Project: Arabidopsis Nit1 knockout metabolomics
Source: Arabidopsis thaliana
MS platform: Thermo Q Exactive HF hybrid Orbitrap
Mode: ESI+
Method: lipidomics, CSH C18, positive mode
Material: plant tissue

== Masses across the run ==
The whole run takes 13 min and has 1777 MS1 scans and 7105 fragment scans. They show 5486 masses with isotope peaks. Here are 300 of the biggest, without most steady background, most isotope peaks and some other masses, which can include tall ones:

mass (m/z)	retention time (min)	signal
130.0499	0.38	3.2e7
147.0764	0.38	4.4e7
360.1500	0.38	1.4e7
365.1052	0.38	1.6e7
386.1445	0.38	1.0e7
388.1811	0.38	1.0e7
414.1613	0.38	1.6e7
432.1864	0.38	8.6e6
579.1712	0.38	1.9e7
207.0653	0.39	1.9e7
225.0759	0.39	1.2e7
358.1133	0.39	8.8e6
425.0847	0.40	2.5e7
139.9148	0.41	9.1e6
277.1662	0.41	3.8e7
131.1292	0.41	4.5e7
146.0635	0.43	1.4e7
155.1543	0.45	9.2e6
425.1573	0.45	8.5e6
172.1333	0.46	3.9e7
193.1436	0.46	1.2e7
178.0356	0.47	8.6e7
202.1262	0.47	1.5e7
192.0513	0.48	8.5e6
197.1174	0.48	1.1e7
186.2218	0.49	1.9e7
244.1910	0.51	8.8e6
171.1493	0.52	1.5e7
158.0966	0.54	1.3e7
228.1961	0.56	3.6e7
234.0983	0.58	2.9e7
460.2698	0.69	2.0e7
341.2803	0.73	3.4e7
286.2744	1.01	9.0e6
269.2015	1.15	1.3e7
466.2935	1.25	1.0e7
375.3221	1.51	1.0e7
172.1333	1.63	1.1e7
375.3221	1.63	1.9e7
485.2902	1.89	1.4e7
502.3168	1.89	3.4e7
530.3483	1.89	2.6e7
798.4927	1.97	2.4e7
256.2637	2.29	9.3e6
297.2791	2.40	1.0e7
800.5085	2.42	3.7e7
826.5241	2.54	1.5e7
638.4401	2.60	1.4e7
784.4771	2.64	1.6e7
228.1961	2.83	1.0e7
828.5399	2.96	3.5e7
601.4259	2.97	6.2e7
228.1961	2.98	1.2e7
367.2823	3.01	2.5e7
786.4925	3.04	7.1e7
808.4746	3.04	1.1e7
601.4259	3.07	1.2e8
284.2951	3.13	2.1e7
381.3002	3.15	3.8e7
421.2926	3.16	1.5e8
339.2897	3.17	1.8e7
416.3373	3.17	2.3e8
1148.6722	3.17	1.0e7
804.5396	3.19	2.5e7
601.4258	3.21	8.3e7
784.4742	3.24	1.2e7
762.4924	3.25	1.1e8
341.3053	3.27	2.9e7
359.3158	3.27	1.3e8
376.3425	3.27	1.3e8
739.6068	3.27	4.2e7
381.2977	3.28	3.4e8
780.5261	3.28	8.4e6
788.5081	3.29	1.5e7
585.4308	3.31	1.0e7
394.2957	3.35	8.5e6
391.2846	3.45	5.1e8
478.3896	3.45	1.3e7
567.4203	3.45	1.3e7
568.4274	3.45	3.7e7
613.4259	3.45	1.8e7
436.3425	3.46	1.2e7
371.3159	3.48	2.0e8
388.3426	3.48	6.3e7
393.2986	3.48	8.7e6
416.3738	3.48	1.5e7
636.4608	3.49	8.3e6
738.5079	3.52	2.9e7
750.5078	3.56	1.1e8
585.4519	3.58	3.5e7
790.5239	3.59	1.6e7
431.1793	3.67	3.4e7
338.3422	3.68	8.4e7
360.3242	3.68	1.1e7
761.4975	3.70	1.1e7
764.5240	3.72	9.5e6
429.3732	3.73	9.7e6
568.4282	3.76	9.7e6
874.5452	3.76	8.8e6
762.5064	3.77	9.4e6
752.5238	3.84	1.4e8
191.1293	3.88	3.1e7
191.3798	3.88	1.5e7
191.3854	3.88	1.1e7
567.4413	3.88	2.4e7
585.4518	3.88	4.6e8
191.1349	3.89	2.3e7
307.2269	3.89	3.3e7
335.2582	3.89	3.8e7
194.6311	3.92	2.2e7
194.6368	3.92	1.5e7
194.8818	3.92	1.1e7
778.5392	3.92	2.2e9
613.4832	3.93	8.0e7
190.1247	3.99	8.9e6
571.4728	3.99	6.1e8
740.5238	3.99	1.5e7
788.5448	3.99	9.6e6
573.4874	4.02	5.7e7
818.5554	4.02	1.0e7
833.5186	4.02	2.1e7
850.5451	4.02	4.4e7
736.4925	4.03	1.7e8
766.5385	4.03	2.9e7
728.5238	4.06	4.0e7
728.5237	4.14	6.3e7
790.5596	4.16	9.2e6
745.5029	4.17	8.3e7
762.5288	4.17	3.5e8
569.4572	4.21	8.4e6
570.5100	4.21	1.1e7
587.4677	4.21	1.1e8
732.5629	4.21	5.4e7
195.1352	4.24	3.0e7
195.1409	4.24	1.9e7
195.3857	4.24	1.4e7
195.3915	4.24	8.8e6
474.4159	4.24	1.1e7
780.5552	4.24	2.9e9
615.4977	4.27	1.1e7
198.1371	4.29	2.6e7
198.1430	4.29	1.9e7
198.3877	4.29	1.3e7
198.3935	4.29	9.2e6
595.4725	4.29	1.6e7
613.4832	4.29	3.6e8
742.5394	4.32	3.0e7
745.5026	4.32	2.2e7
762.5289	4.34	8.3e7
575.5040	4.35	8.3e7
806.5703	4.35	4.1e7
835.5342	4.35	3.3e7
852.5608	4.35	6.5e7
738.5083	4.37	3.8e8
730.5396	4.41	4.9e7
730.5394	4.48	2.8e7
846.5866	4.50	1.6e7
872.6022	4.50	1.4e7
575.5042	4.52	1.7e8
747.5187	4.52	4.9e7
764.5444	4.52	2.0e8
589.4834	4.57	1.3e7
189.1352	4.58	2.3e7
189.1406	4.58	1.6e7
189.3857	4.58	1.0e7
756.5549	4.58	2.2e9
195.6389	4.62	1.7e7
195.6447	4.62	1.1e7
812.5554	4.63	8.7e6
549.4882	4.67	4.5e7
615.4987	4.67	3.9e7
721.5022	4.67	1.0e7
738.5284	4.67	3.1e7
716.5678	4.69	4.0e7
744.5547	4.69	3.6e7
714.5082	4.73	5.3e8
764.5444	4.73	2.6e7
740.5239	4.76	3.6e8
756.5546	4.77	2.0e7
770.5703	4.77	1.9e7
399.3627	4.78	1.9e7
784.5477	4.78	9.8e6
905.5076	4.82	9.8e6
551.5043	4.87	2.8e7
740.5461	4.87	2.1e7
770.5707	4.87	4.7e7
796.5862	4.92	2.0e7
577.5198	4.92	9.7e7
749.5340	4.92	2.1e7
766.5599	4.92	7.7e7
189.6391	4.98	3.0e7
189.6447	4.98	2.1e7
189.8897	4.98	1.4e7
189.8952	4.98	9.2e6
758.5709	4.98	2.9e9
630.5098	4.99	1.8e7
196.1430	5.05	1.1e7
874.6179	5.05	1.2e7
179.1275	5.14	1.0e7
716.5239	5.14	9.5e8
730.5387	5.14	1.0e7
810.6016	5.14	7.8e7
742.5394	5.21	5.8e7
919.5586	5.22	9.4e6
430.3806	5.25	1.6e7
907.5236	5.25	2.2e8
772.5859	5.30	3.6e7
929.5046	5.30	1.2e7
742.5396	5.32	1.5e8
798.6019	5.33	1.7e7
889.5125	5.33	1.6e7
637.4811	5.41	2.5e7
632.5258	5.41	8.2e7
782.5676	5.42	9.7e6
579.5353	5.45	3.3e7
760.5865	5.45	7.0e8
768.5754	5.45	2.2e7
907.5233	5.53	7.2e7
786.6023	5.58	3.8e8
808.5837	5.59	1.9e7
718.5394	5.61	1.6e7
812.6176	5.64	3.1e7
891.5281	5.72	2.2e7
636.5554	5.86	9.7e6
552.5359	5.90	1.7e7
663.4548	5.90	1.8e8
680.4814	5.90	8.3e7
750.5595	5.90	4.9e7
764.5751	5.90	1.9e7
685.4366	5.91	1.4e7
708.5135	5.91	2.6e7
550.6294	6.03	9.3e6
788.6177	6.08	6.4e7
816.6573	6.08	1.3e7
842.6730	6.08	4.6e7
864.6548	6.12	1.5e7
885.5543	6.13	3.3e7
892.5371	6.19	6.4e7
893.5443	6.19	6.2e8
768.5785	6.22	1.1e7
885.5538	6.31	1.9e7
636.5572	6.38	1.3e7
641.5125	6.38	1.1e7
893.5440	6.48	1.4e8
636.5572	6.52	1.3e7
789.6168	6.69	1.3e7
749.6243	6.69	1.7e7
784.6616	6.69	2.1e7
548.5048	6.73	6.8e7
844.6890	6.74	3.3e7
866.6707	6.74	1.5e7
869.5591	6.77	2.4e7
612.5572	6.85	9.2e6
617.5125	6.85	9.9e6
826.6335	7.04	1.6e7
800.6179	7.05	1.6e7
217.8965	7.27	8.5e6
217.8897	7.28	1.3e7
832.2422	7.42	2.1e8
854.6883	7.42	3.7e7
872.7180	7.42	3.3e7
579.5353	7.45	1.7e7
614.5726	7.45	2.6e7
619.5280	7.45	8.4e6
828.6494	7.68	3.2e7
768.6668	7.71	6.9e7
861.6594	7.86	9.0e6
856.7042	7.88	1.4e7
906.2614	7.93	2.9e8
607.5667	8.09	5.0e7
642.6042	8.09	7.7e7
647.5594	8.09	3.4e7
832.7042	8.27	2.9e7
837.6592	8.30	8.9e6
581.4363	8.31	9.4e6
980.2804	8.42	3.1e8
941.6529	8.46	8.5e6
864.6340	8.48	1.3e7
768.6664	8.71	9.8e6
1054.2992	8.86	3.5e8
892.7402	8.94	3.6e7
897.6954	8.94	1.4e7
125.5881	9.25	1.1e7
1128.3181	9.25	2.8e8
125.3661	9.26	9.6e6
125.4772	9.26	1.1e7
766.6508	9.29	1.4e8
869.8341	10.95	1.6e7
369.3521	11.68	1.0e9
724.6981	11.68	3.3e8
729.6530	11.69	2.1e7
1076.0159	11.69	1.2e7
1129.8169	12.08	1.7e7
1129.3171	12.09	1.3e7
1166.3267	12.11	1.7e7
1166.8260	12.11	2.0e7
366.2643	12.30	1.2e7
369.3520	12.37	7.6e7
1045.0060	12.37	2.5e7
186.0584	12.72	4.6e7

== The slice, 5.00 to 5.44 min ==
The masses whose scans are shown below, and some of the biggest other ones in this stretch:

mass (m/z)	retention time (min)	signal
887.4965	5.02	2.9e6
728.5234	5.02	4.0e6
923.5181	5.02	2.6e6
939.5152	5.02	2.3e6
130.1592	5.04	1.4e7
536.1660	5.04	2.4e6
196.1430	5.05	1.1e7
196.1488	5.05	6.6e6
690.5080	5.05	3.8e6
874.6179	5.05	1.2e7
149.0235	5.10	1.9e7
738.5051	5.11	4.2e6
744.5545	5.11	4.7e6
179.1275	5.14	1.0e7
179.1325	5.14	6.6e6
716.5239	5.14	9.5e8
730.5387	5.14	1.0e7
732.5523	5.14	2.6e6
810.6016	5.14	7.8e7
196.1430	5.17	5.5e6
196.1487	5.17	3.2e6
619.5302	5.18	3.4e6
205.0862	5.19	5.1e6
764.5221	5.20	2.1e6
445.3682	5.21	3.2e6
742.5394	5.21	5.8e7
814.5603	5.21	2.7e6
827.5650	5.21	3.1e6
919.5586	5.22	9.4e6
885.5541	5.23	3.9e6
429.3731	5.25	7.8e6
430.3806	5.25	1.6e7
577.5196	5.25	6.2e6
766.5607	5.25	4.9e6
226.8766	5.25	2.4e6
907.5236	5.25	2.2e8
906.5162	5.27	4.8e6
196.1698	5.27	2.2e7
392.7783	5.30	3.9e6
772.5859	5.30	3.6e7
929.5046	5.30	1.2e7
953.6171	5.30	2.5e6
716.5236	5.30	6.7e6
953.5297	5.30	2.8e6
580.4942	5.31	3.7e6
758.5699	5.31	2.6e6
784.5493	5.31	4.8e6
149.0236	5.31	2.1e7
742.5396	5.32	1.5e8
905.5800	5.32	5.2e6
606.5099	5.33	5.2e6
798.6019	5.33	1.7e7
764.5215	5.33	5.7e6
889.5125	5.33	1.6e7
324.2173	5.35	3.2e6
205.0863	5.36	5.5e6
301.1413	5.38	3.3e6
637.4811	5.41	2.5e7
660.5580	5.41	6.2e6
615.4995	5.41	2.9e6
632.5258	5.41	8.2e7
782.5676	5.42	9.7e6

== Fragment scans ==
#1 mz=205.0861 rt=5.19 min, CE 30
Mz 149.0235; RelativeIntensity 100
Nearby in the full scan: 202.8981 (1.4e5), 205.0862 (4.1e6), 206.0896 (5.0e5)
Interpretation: Ion formula C12H13O3+; adduct and structure open.
Assigned peaks:
- 149.0235 C8H5O3+ (loss of C4H8)

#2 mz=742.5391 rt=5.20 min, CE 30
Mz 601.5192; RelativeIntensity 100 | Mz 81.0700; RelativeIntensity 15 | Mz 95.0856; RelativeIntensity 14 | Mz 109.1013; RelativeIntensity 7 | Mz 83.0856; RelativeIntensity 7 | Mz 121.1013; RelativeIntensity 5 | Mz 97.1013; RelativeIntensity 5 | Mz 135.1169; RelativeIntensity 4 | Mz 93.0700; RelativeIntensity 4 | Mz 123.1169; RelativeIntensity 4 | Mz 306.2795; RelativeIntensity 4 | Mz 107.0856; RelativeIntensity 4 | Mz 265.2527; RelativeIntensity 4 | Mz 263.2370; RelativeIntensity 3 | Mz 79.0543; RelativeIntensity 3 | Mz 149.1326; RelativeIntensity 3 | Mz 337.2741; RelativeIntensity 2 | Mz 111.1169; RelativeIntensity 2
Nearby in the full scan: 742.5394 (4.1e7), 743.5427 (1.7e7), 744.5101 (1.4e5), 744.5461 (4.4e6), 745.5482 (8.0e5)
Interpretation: Lipid: PE 36:3 (C41H76NO8P, [M+H]+).
Assigned peaks:
- 601.5192 C39H69O4+
- 135.1169 C10H15+
- 123.1169 C9H15+
- 121.1013 C9H13+
- 109.1013 C8H13+
- 97.1013 C7H13+
- 95.0856 C7H11+
- 93.0700 C7H9+
- 83.0856 C6H11+
- 81.0700 C6H9+

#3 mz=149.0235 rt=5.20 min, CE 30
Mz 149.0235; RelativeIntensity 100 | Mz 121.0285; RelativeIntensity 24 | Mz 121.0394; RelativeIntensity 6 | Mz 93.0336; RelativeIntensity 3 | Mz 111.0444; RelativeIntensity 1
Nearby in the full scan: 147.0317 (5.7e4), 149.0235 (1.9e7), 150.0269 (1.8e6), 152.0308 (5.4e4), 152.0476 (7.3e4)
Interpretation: Ion formula C8H5O3+; adduct and structure open.
Assigned peaks:
- 149.0235 C8H5O3+ precursor
- 121.0285 C7H5O2+ (loss of CO)
- 93.0336 C6H5O+ (loss of C2O2)

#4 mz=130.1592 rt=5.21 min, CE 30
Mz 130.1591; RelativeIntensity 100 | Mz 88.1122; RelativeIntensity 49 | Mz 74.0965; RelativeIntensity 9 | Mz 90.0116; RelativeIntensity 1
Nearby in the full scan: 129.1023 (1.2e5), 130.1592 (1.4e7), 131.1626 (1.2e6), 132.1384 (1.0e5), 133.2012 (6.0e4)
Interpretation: Ion formula C8H20N+; adduct and structure open. Class: Organonitrogen compounds.
Assigned peaks:
- 130.1591 C8H20N+ precursor
- 88.1122 C5H14N+ (loss of C3H6)
- 74.0965 C4H12N+ (loss of C4H8)

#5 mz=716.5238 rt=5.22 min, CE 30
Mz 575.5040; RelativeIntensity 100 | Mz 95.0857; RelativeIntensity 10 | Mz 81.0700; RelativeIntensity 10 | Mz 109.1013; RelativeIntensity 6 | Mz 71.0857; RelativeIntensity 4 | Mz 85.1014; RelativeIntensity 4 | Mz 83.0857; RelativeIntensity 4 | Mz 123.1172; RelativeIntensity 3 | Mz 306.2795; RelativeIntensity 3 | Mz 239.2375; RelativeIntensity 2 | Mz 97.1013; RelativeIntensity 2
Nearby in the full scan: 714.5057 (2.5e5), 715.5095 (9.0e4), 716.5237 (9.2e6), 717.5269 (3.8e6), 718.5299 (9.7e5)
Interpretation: PE 34:2, C39H74NO8P, [M+H]+; phosphatidylethanolamine by its class-specific fragments.
Assigned peaks:
- 575.5040 C37H67O4+
- 109.1013 C8H13+
- 95.0857 C7H11+
- 81.0700 C6H9+
- 71.0857 C5H11+

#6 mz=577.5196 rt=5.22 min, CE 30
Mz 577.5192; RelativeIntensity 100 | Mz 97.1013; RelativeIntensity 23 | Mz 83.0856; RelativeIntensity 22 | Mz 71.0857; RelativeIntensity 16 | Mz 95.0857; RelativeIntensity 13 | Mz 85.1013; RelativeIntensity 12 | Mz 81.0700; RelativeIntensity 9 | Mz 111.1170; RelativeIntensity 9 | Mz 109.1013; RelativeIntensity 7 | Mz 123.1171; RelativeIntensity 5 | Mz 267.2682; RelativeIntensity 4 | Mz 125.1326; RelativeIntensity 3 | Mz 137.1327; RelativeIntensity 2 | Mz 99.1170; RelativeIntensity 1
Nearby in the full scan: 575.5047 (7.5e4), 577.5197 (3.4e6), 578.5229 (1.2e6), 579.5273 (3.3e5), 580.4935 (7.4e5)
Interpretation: Ion formula C37H69O4+; adduct and structure open. Class: Glycerolipids.
Assigned peaks:
- 577.5192 C37H69O4+ precursor
- 267.2682 C18H35O+
- 137.1327 C10H17+
- 125.1326 C9H17+
- 123.1171 C9H15+
- 111.1170 C8H15+
- 109.1013 C8H13+
- 97.1013 C7H13+
- 95.0857 C7H11+
- 85.1013 C6H13+
- 83.0856 C6H11+
- 81.0700 C6H9+
- 71.0857 C5H11+

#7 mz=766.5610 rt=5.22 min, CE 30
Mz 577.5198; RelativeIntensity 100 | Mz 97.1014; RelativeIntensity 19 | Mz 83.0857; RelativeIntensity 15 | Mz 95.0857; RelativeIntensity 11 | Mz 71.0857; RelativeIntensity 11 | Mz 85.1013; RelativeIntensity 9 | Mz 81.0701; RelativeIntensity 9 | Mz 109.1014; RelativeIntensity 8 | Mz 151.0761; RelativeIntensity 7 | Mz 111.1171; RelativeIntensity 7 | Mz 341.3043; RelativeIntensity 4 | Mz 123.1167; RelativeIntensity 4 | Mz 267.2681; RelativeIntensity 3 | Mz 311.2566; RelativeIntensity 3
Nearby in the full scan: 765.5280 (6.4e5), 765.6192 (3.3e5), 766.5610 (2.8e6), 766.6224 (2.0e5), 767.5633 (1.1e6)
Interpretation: phosphatidylglycerol (or its isomer BMP); PG 34:1; C40H77O10P; [M+NH4]+.
Assigned peaks:
- 577.5198 C37H69O4+
- 151.0761 C9H11O2+
- 111.1171 C8H15+
- 109.1014 C8H13+
- 97.1014 C7H13+
- 95.0857 C7H11+
- 85.1013 C6H13+
- 83.0857 C6H11+
- 81.0701 C6H9+
- 71.0857 C5H11+

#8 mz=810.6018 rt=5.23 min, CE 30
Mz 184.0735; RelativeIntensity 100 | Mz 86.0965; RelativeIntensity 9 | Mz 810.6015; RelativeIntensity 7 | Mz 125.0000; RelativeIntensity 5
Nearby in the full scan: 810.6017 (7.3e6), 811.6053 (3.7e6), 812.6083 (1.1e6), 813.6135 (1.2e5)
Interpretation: Likely formula C46H84NO8P ([M+H]+, ion C46H85NO8P+). Class: Glycerophospholipids.
Assigned peaks:
- 810.6015 C46H85NO8P+ precursor
- 184.0735 C5H15NO4P+
- 125.0000 C2H6O4P+
- 86.0965 C5H12N+

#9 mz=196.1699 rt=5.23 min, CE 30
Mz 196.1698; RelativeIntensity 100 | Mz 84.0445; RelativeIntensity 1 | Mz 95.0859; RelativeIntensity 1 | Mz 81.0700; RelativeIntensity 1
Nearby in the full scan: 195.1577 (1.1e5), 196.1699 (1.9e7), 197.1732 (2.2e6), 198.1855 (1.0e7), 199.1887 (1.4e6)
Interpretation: Ion formula C12H22NO+; adduct and structure open.
Assigned peaks:
- 196.1698 C12H22NO+ precursor
- 95.0859 C7H11+
- 84.0445 C4H6NO+
- 81.0700 C6H9+

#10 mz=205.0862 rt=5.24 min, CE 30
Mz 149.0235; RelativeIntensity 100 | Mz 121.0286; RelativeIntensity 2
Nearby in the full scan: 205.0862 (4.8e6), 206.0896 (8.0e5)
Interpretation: Ion formula C12H13O3+; adduct and structure open. May be an in-source fragment.
Assigned peaks:
- 149.0235 C8H5O3+ (loss of C4H8)

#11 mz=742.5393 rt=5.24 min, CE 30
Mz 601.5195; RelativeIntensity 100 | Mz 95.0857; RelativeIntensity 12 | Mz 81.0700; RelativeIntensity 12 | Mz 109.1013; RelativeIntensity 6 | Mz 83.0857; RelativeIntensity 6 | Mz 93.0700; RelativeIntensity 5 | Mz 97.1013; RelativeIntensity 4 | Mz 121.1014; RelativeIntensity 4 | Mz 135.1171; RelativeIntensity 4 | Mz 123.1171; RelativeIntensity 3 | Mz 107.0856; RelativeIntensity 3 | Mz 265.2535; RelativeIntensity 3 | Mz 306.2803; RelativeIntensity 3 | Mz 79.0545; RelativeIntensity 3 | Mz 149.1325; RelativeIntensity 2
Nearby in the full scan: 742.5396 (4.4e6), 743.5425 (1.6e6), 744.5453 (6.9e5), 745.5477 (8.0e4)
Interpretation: phosphatidylethanolamine; PE 36:3; C41H76NO8P; [M+H]+.
Assigned peaks:
- 601.5195 C39H69O4+
- 121.1014 C9H13+
- 109.1013 C8H13+
- 97.1013 C7H13+
- 95.0857 C7H11+
- 93.0700 C7H9+
- 83.0857 C6H11+
- 81.0700 C6H9+

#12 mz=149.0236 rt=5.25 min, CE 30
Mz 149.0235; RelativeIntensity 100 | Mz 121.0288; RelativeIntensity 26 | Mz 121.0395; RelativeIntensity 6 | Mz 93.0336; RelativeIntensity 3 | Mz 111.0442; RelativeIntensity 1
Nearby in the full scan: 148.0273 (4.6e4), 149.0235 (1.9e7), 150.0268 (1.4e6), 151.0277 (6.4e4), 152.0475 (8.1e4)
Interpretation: Ion formula C8H5O3+; adduct and structure open.
Assigned peaks:
- 149.0235 C8H5O3+ precursor
- 121.0288 C7H5O2+ (loss of CO)
- 93.0336 C6H5O+ (loss of C2O2)

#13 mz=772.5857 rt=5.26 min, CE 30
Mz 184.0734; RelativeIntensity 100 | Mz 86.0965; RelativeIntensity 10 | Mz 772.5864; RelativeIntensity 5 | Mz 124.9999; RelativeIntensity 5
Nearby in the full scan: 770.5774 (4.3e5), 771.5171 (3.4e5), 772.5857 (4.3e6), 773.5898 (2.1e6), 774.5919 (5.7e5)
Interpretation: Likely formula C43H82NO8P ([M+H]+, ion C43H83NO8P+). Class: Glycerophospholipids.
Assigned peaks:
- 772.5864 C43H83NO8P+ precursor
- 184.0734 C5H15NO4P+
- 124.9999 C2H6O4P+
- 86.0965 C5H12N+

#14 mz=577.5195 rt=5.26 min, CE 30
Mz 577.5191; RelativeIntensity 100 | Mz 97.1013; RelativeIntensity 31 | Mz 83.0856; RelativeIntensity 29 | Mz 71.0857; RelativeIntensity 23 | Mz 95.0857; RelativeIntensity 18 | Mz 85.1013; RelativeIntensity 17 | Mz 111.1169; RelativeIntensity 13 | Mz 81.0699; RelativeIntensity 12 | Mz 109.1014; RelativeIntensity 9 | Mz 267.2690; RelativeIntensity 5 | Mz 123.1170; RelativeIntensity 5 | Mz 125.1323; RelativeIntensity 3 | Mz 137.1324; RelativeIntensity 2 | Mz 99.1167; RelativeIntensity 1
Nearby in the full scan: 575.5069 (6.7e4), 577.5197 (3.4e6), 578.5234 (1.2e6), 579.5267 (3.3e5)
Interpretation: Comes out with scan 7, whose fragments include this mass, so it may be a piece formed before the scan. Without that clue: Ion formula C37H69O4+; adduct and structure open. Class: Glycerolipids.
Assigned peaks:
- 577.5191 C37H69O4+ precursor
- 267.2690 C18H35O+
- 137.1324 C10H17+
- 125.1323 C9H17+
- 123.1170 C9H15+
- 111.1169 C8H15+
- 109.1014 C8H13+
- 97.1013 C7H13+
- 95.0857 C7H11+
- 85.1013 C6H13+
- 83.0856 C6H11+
- 81.0699 C6H9+
- 71.0857 C5H11+

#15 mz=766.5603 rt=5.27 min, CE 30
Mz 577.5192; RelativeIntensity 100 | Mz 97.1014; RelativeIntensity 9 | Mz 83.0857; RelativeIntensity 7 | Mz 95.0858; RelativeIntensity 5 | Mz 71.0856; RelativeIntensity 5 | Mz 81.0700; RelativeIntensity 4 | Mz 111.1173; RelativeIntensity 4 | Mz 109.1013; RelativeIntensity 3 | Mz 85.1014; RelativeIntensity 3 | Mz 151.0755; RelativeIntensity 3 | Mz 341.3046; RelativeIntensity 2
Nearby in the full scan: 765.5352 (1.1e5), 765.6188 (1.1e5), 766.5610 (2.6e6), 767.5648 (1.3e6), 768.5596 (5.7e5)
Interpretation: Lipid: PG 34:1 (C40H77O10P, [M+NH4]+).
Assigned peaks:
- 577.5192 C37H69O4+
- 97.1014 C7H13+
- 95.0858 C7H11+
- 83.0857 C6H11+
- 81.0700 C6H9+
- 71.0856 C5H11+

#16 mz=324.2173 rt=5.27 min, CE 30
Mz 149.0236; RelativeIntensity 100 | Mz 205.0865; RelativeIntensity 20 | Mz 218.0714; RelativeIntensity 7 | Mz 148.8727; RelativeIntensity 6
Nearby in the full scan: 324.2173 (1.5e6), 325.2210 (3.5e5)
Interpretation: Ion formula C18H30NO4+; adduct and structure open. Class: Benzene and substituted derivatives.
Assigned peaks:
- 149.0236 C8H5O3+
Candidates for C18H26O4 [M+NH4]+, with the chance of each:
- Dipentyl phthalate, CCCCCOC(=O)c1ccccc1C(=O)OCCCCC, p=0.10
- none of these, p=0.90

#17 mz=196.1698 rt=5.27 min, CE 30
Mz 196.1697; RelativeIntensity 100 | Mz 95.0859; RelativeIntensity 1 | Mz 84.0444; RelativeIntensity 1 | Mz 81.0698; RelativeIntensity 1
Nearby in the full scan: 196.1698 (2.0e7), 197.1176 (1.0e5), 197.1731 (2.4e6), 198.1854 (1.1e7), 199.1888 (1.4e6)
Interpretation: Ion formula C12H22NO+; adduct and structure open.
Assigned peaks:
- 196.1697 C12H22NO+ precursor
- 95.0859 C7H11+
- 84.0444 C4H6NO+
- 81.0698 C6H9+

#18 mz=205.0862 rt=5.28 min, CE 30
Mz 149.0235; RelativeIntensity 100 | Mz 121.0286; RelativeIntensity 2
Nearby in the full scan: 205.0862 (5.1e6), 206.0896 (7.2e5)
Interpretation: Ion formula C12H13O3+; adduct and structure open. May be an in-source fragment.
Assigned peaks:
- 149.0235 C8H5O3+ (loss of C4H8)

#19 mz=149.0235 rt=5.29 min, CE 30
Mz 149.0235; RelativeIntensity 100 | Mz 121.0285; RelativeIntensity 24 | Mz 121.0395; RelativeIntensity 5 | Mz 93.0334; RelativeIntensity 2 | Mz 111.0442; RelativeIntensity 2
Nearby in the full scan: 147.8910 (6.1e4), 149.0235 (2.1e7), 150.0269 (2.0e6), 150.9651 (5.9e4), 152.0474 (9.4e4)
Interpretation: Ion formula C8H5O3+; adduct and structure open.
Assigned peaks:
- 149.0235 C8H5O3+ precursor
- 121.0285 C7H5O2+ (loss of CO)
- 93.0334 C6H5O+ (loss of C2O2)

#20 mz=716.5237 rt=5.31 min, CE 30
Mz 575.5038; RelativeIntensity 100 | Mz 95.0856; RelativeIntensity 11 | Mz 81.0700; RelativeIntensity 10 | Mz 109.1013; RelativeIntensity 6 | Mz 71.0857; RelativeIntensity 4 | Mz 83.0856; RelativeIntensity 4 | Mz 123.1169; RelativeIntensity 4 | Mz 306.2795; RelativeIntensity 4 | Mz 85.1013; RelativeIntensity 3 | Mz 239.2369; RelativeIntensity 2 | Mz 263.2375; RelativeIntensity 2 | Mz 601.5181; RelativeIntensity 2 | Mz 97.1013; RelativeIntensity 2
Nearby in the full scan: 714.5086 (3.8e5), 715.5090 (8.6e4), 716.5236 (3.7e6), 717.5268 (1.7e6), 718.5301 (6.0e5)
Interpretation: phosphatidylethanolamine; PE 34:2; C39H74NO8P; [M+H]+.
Assigned peaks:
- 575.5038 C37H67O4+
- 109.1013 C8H13+
- 95.0856 C7H11+
- 83.0856 C6H11+
- 81.0700 C6H9+
- 71.0857 C5H11+

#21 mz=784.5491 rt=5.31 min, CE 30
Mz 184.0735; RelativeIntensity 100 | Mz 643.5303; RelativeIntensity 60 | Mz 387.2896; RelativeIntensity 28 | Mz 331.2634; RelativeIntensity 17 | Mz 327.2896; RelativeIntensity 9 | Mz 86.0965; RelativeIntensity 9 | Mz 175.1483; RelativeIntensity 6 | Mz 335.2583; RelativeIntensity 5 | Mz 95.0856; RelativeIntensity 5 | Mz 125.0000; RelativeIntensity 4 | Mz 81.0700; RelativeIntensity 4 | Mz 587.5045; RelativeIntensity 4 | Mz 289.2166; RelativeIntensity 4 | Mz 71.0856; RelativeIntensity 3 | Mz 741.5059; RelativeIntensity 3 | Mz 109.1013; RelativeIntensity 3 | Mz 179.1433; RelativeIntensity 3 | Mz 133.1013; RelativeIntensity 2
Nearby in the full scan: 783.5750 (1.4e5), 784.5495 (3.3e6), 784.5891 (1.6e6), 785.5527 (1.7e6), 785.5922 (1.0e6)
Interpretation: Ion formula probably C43H79NO9P+. Class: Glycerophospholipids.
Assigned peaks:
- 643.5303 C41H71O5+
- 587.5045 C38H67O4+
- 387.2896 C25H39O3+
- 335.2583 C21H35O3+
- 331.2634 C22H35O2+
- 327.2896 C20H39O3+
- 184.0735 C5H15NO4P+
- 175.1483 C13H19+
- 125.0000 C2H6O4P+
- 95.0856 C7H11+
- 86.0965 C5H12N+
- 81.0700 C6H9+

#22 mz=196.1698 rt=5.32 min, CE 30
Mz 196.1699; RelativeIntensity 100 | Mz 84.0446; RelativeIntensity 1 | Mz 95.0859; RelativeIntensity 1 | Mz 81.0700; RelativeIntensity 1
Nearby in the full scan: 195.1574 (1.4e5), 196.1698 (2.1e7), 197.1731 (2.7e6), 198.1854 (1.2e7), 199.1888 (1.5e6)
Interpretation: Ion formula C12H22NO+; adduct and structure open.
Assigned peaks:
- 196.1699 C12H22NO+ precursor
- 95.0859 C7H11+
- 84.0446 C4H6NO+
- 81.0700 C6H9+

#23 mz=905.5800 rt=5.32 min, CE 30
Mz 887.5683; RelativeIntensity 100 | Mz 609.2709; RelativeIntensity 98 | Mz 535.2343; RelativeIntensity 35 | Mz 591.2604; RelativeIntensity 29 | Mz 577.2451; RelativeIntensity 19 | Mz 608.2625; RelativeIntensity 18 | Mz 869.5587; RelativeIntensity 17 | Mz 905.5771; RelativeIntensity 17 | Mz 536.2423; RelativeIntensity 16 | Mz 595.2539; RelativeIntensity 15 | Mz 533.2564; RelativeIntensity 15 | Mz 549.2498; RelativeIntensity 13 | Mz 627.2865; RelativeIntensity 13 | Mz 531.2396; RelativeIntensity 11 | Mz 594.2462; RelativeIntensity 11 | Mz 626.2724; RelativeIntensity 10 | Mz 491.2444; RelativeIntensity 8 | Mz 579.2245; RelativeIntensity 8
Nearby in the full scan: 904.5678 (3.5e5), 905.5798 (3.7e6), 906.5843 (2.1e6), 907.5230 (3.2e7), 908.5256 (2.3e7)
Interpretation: Ion formula probably C55H77N4O7+.
Assigned peaks:
- 905.5771 C55H77N4O7+ precursor
- 887.5683 C55H75N4O6+ (loss of H2O)
- 869.5587 C55H73N4O5+ (loss of 2 H2O)
- 609.2709 C35H37N4O6+
- 608.2625 C35H36N4O6+•
- 591.2604 C35H35N4O5+
- 579.2245 C33H31N4O6+
- 577.2451 C34H33N4O5+
- 549.2498 C33H33N4O4+
- 535.2343 C32H31N4O4+
- 533.2564 C33H33N4O3+

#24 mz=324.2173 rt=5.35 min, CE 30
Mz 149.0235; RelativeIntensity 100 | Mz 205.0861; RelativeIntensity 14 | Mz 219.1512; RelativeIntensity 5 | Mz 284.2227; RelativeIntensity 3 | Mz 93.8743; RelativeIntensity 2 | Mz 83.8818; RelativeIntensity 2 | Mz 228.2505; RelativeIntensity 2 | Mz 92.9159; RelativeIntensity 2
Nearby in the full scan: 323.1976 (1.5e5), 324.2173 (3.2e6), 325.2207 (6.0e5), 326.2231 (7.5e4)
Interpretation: Likely Dipentyl phthalate, CCCCCOC(=O)c1ccccc1C(=O)OCCCCC or a close isomer (C18H26O4, [M+NH4]+). Class: Benzene and substituted derivatives.
Assigned peaks:
- 149.0235 C8H5O3+

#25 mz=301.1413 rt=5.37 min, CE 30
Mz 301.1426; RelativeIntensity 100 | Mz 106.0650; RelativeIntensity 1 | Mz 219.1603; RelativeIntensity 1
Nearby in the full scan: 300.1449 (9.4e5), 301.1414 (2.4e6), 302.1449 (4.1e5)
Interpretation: Ion formula C16H22NaO4+; adduct and structure open. This ion alone may not settle the call.

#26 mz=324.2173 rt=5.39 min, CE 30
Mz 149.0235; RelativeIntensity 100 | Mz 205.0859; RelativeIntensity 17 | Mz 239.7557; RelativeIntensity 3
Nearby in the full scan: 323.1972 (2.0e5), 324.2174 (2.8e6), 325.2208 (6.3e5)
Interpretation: Ion formula C18H30NO4+; adduct and structure open. Class: Benzene and substituted derivatives.
Assigned peaks:
- 149.0235 C8H5O3+
Candidates for C18H26O4 [M+NH4]+, with the chance of each:
- Dipentyl phthalate, CCCCCOC(=O)c1ccccc1C(=O)OCCCCC, p=0.10
- none of these, p=0.90

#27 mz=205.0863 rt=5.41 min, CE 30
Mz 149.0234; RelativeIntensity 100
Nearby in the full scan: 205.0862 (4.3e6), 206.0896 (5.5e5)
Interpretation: Ion formula C12H13O3+; adduct and structure open. May be an in-source fragment.
Assigned peaks:
- 149.0234 C8H5O3+ (loss of C4H8)

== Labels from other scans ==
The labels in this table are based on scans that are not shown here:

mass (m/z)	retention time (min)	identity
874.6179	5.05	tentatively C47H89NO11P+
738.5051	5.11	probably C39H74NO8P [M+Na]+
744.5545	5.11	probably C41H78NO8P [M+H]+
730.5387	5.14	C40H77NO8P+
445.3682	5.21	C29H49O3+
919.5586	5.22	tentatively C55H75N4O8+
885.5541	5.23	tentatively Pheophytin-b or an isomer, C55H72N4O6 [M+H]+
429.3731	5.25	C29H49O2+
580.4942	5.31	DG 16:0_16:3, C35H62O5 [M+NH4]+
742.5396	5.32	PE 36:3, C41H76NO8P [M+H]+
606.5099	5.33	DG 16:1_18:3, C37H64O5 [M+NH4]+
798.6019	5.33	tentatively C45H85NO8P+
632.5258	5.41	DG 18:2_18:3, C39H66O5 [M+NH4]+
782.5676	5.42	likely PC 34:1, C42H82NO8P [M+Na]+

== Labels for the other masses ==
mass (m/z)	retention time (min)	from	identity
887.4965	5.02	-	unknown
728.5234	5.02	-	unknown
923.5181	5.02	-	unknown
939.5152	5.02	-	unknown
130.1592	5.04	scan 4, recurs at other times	C8H20N+ (perhaps background, or a peak's tail)
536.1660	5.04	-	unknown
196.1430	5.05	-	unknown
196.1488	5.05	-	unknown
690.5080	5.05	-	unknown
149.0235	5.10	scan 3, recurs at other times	C8H5O3+ (perhaps background, or a peak's tail)
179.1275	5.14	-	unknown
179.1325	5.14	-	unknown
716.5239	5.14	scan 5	PE 34:2, C39H74NO8P [M+H]+
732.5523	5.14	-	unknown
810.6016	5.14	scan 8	probably C46H84NO8P [M+H]+
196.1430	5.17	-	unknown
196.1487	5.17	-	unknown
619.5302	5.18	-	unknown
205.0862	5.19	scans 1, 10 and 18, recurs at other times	C12H13O3+ (perhaps background, or a peak's tail)
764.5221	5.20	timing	probably [M+Na]+ of the molecule that gives 742.5394 (PE 36:3)
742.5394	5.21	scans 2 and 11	PE 36:3, C41H76NO8P [M+H]+
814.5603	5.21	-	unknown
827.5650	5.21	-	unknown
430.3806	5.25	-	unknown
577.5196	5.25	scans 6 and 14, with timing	C37H69O4+, probably an in-source fragment of the molecule that gives 766.5607 (PG 34:1 or its isomer BMP)
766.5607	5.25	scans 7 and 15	PG 34:1 or its isomer BMP, C40H77O10P [M+NH4]+
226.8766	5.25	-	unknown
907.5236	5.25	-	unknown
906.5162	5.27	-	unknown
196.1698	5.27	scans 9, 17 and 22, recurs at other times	C12H22NO+ (perhaps background, or a peak's tail)
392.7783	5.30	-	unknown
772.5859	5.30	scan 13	probably C43H82NO8P [M+H]+
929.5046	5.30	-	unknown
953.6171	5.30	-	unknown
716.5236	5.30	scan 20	PE 34:2, C39H74NO8P [M+H]+
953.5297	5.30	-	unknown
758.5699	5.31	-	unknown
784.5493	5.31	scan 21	tentatively C43H79NO9P+
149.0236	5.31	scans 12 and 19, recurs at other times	C8H5O3+ (perhaps background, or a peak's tail)
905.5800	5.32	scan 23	tentatively C55H77N4O7+
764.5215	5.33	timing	probably [M+Na]+ of the molecule that gives 742.5396 (PE 36:3)
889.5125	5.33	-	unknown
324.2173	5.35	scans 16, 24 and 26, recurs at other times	likely Dipentyl phthalate or an isomer, C18H26O4 [M+NH4]+, usually a lab contaminant (perhaps background, or a peak's tail)
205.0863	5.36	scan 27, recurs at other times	C12H13O3+ (perhaps background, or a peak's tail)
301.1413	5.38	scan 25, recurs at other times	probably C16H22NaO4+ (perhaps background, or a peak's tail)
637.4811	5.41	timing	probably [M+Na]+ of the molecule that gives 632.5258 (DG 18:2_18:3)
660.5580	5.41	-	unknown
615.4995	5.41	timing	probably [M+H]+ of the molecule that gives 632.5258 (DG 18:2_18:3)

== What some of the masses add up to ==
- At 5.21 min, 2 masses probably come from one molecule, PE 36:3 (C41H76NO8P): 742.5394 [M+H]+ and 764.5221 [M+Na]+.
- At 5.25 min, 2 masses probably come from one molecule, PG 34:1 or its isomer BMP (C40H77O10P): 766.5607 [M+NH4]+ and 577.5196 fragment.
- At 5.32 min, 2 masses probably come from one molecule, PE 36:3 (C41H76NO8P): 742.5396 [M+H]+ and 764.5215 [M+Na]+.
- At 5.41 min, 3 masses probably come from one molecule, DG 18:2_18:3 (C39H66O5): 632.5258 [M+NH4]+, 615.4995 [M+H]+ and 637.4811 [M+Na]+.